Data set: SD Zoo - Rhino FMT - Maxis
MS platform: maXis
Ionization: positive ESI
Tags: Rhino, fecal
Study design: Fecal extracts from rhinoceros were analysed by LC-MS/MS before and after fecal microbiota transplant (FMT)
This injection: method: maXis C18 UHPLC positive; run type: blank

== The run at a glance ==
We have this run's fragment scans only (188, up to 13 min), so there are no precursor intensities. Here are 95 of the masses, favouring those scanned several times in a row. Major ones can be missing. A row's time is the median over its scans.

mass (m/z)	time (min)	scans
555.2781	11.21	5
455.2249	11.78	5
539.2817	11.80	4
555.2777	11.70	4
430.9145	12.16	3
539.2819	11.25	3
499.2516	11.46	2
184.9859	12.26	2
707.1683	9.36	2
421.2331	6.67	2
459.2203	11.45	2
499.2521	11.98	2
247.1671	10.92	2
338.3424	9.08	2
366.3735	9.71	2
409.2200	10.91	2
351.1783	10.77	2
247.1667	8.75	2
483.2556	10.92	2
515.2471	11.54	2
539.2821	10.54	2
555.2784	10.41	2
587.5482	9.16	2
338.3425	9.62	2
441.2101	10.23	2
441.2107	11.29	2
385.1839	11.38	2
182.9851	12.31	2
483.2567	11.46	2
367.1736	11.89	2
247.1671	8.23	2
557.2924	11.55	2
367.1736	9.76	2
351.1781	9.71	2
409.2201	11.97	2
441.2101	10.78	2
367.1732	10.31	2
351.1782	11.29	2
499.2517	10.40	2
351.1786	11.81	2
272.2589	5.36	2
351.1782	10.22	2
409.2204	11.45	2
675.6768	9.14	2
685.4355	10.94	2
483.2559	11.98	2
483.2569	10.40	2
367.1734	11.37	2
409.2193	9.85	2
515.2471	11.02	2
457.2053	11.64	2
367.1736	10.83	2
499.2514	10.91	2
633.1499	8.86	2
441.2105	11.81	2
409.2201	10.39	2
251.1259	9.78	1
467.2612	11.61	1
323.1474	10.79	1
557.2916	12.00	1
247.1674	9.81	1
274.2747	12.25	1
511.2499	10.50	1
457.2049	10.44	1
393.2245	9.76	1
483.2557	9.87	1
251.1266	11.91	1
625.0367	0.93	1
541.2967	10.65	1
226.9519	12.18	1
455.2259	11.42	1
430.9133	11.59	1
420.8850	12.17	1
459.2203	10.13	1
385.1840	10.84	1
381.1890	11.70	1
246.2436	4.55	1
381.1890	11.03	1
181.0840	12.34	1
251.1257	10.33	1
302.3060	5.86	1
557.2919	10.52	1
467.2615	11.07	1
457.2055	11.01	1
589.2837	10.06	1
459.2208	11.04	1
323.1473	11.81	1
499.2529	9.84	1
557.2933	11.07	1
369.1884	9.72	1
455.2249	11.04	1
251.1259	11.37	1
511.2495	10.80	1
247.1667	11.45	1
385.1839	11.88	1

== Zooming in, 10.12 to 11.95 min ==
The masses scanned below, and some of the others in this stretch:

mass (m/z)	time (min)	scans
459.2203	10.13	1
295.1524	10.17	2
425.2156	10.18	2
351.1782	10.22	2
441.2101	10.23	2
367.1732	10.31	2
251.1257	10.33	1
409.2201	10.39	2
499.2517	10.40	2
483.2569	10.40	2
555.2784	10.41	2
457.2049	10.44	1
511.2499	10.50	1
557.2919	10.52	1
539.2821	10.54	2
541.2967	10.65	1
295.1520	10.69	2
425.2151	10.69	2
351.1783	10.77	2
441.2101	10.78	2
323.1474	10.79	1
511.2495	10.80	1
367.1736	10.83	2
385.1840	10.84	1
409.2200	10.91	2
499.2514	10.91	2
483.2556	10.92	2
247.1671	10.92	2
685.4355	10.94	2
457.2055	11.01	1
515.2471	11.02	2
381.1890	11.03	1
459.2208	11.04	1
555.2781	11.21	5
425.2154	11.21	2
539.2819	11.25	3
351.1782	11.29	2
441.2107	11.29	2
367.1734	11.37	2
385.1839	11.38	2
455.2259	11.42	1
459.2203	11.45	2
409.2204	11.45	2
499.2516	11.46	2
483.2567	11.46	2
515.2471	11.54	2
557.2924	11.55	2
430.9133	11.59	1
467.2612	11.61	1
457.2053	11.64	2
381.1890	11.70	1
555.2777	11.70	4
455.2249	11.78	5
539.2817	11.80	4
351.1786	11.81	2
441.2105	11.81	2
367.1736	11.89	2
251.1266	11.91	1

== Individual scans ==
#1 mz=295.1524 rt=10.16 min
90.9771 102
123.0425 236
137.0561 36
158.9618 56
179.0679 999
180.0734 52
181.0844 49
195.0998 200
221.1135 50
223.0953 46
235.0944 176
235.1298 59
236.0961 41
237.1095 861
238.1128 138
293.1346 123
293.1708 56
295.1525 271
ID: Ion formula probably C14H24NaO5+.
Candidates for C14H24O5 [M+Na]+, with the chance of each: 1,2-bis[(4S)-2,2-dimethyl-1,3-dioxolan-4-yl]but-3-en-2-ol, C=CC(O)(CC1COC(C)(C)O1)C1COC(C)(C)O1: 0.16 | something else: 0.84
Peak formulas, by exact mass: m/z 235.0944 C11H16NaO4+ (C3H8O lost)

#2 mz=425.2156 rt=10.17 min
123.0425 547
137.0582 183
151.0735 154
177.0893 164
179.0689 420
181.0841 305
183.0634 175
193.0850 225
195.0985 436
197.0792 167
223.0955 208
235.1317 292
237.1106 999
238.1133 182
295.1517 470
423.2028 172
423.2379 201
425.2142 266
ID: C20H34NaO8+; most likely C20H34O8 as [M+Na]+. No structure assigned.
Peak formulas, by exact mass: m/z 151.0735 C7H12NaO2+ | m/z 425.2142 precursor

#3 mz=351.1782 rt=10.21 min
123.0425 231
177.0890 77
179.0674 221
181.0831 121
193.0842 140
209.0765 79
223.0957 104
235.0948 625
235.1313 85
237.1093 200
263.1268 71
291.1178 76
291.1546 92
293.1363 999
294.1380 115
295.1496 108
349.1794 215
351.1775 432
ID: C17H28NaO6+; most likely C17H28O6 as [M+Na]+. No structure assigned.
Peak formulas, by exact mass: m/z 235.0948 C11H16NaO4+ | m/z 351.1775 precursor

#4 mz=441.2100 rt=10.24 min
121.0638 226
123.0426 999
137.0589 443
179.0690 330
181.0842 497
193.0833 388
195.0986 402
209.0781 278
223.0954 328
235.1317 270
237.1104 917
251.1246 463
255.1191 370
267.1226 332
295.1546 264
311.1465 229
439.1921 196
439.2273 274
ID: C20H34NaO9+; most likely C20H34O9 as [M+Na]+. No structure assigned.
Peak formulas, by exact mass: m/z 251.1246 C12H20NaO4+ | m/z 311.1465 C14H24NaO6+

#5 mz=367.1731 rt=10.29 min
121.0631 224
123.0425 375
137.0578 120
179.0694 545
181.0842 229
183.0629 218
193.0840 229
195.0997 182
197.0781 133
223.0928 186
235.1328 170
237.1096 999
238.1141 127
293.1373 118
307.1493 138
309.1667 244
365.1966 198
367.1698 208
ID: C17H28NaO7+; most likely C17H28O7 as [M+Na]+. No structure assigned. This scan alone may not settle the call.
Peak formulas, by exact mass: m/z 309.1667 C15H26NaO5+ (C2H2O2 lost) | m/z 367.1698 precursor

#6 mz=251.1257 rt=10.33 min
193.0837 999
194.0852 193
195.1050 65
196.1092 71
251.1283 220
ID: C12H20NaO4+; most likely C12H20O4 as [M+Na]+. No structure assigned.

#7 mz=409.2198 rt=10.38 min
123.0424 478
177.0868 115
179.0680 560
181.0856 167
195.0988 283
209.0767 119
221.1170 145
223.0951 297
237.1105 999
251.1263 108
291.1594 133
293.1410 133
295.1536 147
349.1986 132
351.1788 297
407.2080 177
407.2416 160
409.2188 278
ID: Ion formula probably C20H34NaO7+. This scan alone may not settle the call.
Peak formulas, by exact mass: m/z 251.1263 C12H20NaO4+ | m/z 349.1986 C18H30NaO5+ (C2H4O2 lost) | m/z 409.2188 precursor

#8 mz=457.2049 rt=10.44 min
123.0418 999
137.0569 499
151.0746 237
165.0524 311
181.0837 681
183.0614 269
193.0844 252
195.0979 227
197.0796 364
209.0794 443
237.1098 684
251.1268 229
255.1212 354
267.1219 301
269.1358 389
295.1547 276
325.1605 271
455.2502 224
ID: C20H34NaO10+; most likely C20H34O10 as [M+Na]+. No structure assigned. This scan alone may not settle the call.
Peak formulas, by exact mass: m/z 151.0746 C7H12NaO2+ | m/z 269.1358 C12H22NaO5+

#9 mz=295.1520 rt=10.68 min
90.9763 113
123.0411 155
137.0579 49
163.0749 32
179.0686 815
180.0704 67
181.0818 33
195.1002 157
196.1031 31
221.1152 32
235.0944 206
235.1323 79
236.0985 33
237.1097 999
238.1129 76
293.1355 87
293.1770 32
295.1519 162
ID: Ion formula probably C14H24NaO5+.
Candidates for C14H24O5 [M+Na]+, with the chance of each: 1,2-bis[(4S)-2,2-dimethyl-1,3-dioxolan-4-yl]but-3-en-2-ol, C=CC(O)(CC1COC(C)(C)O1)C1COC(C)(C)O1: 0.16 | something else: 0.84
Peak formulas, by exact mass: m/z 235.0944 C11H16NaO4+ (C3H8O lost)

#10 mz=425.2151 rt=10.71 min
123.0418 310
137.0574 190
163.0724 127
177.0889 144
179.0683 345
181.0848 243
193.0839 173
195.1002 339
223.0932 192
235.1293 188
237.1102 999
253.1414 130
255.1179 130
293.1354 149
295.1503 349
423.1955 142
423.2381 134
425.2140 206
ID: C20H34NaO8+; most likely C20H34O8 as [M+Na]+. No structure assigned.

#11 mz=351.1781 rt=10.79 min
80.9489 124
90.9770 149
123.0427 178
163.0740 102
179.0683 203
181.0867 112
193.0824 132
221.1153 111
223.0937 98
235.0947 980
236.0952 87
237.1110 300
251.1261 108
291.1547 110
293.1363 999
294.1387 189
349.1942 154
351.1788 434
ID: C17H28NaO6+; most likely C17H28O6 as [M+Na]+. No structure assigned.
Peak formulas, by exact mass: m/z 221.1153 C11H18NaO3+ | m/z 235.0947 C11H16NaO4+ | m/z 251.1261 C12H20NaO4+ | m/z 351.1788 precursor

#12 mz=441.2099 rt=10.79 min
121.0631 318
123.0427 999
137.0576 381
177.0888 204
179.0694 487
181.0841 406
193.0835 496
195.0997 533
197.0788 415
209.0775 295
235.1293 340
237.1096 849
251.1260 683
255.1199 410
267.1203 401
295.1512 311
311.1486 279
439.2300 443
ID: C20H34NaO9+; most likely C20H34O9 as [M+Na]+. No structure assigned. This scan alone may not settle the call.
Peak formulas, by exact mass: m/z 251.1260 C12H20NaO4+

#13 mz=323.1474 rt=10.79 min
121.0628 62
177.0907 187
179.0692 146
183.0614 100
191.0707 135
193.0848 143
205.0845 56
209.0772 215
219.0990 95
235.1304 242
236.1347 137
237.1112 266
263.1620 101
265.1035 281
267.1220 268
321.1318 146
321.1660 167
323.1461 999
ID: Ion formula probably C15H24NaO6+. This spectrum alone may not be enough to confirm it.
Peak formulas, by exact mass: m/z 205.0845 C10H14NaO3+ | m/z 219.0990 C11H16NaO3+ | m/z 265.1035 C12H18NaO5+ (C3H6O lost) | m/z 323.1461 precursor

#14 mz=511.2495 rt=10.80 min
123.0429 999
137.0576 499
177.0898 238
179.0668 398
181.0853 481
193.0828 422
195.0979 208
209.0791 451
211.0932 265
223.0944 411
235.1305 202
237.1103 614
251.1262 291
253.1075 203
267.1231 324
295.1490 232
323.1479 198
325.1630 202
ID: Ion formula probably C22H35N6O8+. This spectrum alone may not be enough to confirm it.
Candidates for C22H34N6O8 [M+H]+, with the chance of each: CC(NC(=O)C1CCCN1C(=O)CNC(=O)C1CC(O)CN1C(=O)C1CCCN1C(=O)CN)C(=O)O: 0.39 | something else: 0.61

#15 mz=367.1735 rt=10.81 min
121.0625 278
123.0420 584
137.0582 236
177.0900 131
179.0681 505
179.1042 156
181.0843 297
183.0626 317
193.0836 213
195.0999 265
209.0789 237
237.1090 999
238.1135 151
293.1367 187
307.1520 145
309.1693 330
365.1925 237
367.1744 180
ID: C17H28NaO7+; most likely C17H28O7 as [M+Na]+. No structure assigned. This scan alone may not settle the call.
Peak formulas, by exact mass: m/z 179.1042 C9H16NaO2+ | m/z 307.1520 C15H24NaO5+ (C2H4O2 lost) | m/z 367.1744 precursor

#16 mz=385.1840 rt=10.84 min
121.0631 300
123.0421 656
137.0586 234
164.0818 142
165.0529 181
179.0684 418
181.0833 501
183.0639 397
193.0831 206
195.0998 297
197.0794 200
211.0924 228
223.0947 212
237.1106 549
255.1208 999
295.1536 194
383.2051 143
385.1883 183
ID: Ion formula probably C17H30NaO8+.

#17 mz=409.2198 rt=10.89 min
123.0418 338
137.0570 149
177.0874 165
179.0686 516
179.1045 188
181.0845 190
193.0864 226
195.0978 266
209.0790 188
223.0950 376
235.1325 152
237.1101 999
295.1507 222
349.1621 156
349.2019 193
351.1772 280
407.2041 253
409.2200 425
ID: C20H34NaO7+; most likely C20H34O7 as [M+Na]+. No structure assigned. This scan alone may not settle the call.
Peak formulas, by exact mass: m/z 179.1045 C9H16NaO2+ | m/z 349.1621 C17H26NaO6+ (C3H8O lost) | m/z 351.1772 C17H28NaO6+ (C3H6O lost) | m/z 409.2200 precursor

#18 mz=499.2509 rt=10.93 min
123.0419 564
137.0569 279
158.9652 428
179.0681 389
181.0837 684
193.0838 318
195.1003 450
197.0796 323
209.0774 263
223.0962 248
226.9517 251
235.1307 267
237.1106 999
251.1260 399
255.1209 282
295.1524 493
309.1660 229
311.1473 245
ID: Ion formula probably C23H40NaO10+. This scan alone may not settle the call.
Peak formulas, by exact mass: m/z 251.1260 C12H20NaO4+ | m/z 309.1660 C15H26NaO5+ | m/z 311.1473 C14H24NaO6+

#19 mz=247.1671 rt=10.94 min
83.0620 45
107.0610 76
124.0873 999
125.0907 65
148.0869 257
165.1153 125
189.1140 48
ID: Ion formula probably C12H19N6+.
Peak formulas, by exact mass: m/z 107.0610 C6H7N2+ | m/z 124.0873 C6H10N3+ | m/z 148.0869 C8H10N3+ (C4H9N3 lost) | m/z 165.1153 C8H13N4+ (C4H6N2 lost) | m/z 189.1140 C10H13N4+ (C2H6N2 lost)

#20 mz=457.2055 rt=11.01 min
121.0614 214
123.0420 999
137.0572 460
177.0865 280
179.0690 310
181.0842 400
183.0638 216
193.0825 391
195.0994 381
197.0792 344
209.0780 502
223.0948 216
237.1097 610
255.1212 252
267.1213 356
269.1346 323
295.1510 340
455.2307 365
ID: C20H34NaO10+; most likely C20H34O10 as [M+Na]+. No structure assigned. This scan alone may not settle the call.

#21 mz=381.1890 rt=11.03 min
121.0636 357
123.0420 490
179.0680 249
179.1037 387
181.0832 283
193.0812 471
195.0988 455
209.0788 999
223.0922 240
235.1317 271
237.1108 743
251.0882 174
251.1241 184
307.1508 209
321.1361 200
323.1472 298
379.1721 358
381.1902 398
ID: C18H30NaO7+; most likely C18H30O7 as [M+Na]+. No structure assigned. This scan alone may not settle the call.
Peak formulas, by exact mass: m/z 179.1037 C9H16NaO2+ | m/z 251.0882 C11H16NaO5+ | m/z 307.1508 C15H24NaO5+ (C3H6O2 lost) | m/z 323.1472 C15H24NaO6+ (C3H6O lost) | m/z 381.1902 precursor

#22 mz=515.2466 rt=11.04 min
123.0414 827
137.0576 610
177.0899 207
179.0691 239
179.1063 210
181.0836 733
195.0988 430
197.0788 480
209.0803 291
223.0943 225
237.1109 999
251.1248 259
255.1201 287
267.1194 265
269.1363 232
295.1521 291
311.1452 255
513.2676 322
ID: Ion formula probably C21H35N6O9+. This spectrum alone may not be enough to confirm it.

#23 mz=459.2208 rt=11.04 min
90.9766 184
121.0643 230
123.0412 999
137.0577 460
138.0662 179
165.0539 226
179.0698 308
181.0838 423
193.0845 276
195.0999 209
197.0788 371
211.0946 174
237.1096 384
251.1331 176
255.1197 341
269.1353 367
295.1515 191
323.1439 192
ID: Ion formula probably C20H36NaO10+. This ion alone may not settle the call.
Peak formulas, by exact mass: m/z 211.0946 C9H16NaO4+ | m/z 269.1353 C12H22NaO5+

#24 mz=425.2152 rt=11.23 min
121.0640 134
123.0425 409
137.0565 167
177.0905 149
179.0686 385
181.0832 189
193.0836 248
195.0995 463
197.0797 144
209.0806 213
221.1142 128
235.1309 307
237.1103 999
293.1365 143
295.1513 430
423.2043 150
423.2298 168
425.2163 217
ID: C20H34NaO8+; most likely C20H34O8 as [M+Na]+. No structure assigned.
Peak formulas, by exact mass: m/z 221.1142 C11H18NaO3+ | m/z 425.2163 precursor

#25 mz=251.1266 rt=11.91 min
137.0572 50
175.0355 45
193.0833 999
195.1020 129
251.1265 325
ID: Ion formula C12H20NaO4+; adduct and structure open.

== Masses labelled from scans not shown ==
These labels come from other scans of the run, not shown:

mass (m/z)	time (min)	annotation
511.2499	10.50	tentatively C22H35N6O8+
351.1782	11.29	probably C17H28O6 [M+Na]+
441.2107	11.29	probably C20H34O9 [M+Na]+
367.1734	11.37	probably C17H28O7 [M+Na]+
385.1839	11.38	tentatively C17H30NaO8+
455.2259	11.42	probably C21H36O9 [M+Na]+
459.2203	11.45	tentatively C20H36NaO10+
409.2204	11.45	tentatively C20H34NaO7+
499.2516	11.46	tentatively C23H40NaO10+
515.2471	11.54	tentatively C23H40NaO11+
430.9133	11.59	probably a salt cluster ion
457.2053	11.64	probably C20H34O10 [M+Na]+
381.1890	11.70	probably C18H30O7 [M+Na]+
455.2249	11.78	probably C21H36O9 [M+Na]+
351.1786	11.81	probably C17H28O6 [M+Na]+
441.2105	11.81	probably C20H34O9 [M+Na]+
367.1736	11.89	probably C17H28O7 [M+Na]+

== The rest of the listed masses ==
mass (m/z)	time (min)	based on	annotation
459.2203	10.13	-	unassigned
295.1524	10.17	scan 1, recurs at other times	tentatively C14H24NaO5+ (perhaps background, or a peak's tail)
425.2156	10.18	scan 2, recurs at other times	probably C20H34O8 [M+Na]+ (perhaps background, or a peak's tail)
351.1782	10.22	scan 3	probably C17H28O6 [M+Na]+
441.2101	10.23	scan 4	probably C20H34O9 [M+Na]+
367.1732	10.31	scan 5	probably C17H28O7 [M+Na]+
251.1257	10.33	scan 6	probably C12H20O4 [M+Na]+
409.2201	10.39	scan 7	tentatively C20H34NaO7+
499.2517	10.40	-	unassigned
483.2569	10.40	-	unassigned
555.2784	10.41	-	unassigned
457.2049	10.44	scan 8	probably C20H34O10 [M+Na]+
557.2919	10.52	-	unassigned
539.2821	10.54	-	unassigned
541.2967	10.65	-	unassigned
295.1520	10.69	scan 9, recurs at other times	tentatively C14H24NaO5+ (perhaps background, or a peak's tail)
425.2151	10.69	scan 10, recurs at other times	probably C20H34O8 [M+Na]+ (perhaps background, or a peak's tail)
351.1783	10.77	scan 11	probably C17H28O6 [M+Na]+
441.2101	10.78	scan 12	probably C20H34O9 [M+Na]+
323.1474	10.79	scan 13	tentatively C15H24NaO6+
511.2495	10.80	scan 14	tentatively C22H35N6O8+
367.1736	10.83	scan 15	probably C17H28O7 [M+Na]+
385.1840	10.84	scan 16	tentatively C17H30NaO8+
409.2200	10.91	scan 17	probably C20H34O7 [M+Na]+
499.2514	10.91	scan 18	tentatively C23H40NaO10+
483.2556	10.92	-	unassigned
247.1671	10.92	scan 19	tentatively C12H19N6+
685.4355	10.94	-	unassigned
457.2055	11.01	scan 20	probably C20H34O10 [M+Na]+
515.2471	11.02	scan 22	tentatively C21H35N6O9+
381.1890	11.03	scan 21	probably C18H30O7 [M+Na]+
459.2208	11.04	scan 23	tentatively C20H36NaO10+
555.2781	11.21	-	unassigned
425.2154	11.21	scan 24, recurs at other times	probably C20H34O8 [M+Na]+ (perhaps background, or a peak's tail)
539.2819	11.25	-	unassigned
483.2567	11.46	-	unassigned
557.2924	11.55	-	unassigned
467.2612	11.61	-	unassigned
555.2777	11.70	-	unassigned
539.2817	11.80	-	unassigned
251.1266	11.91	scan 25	C12H20NaO4+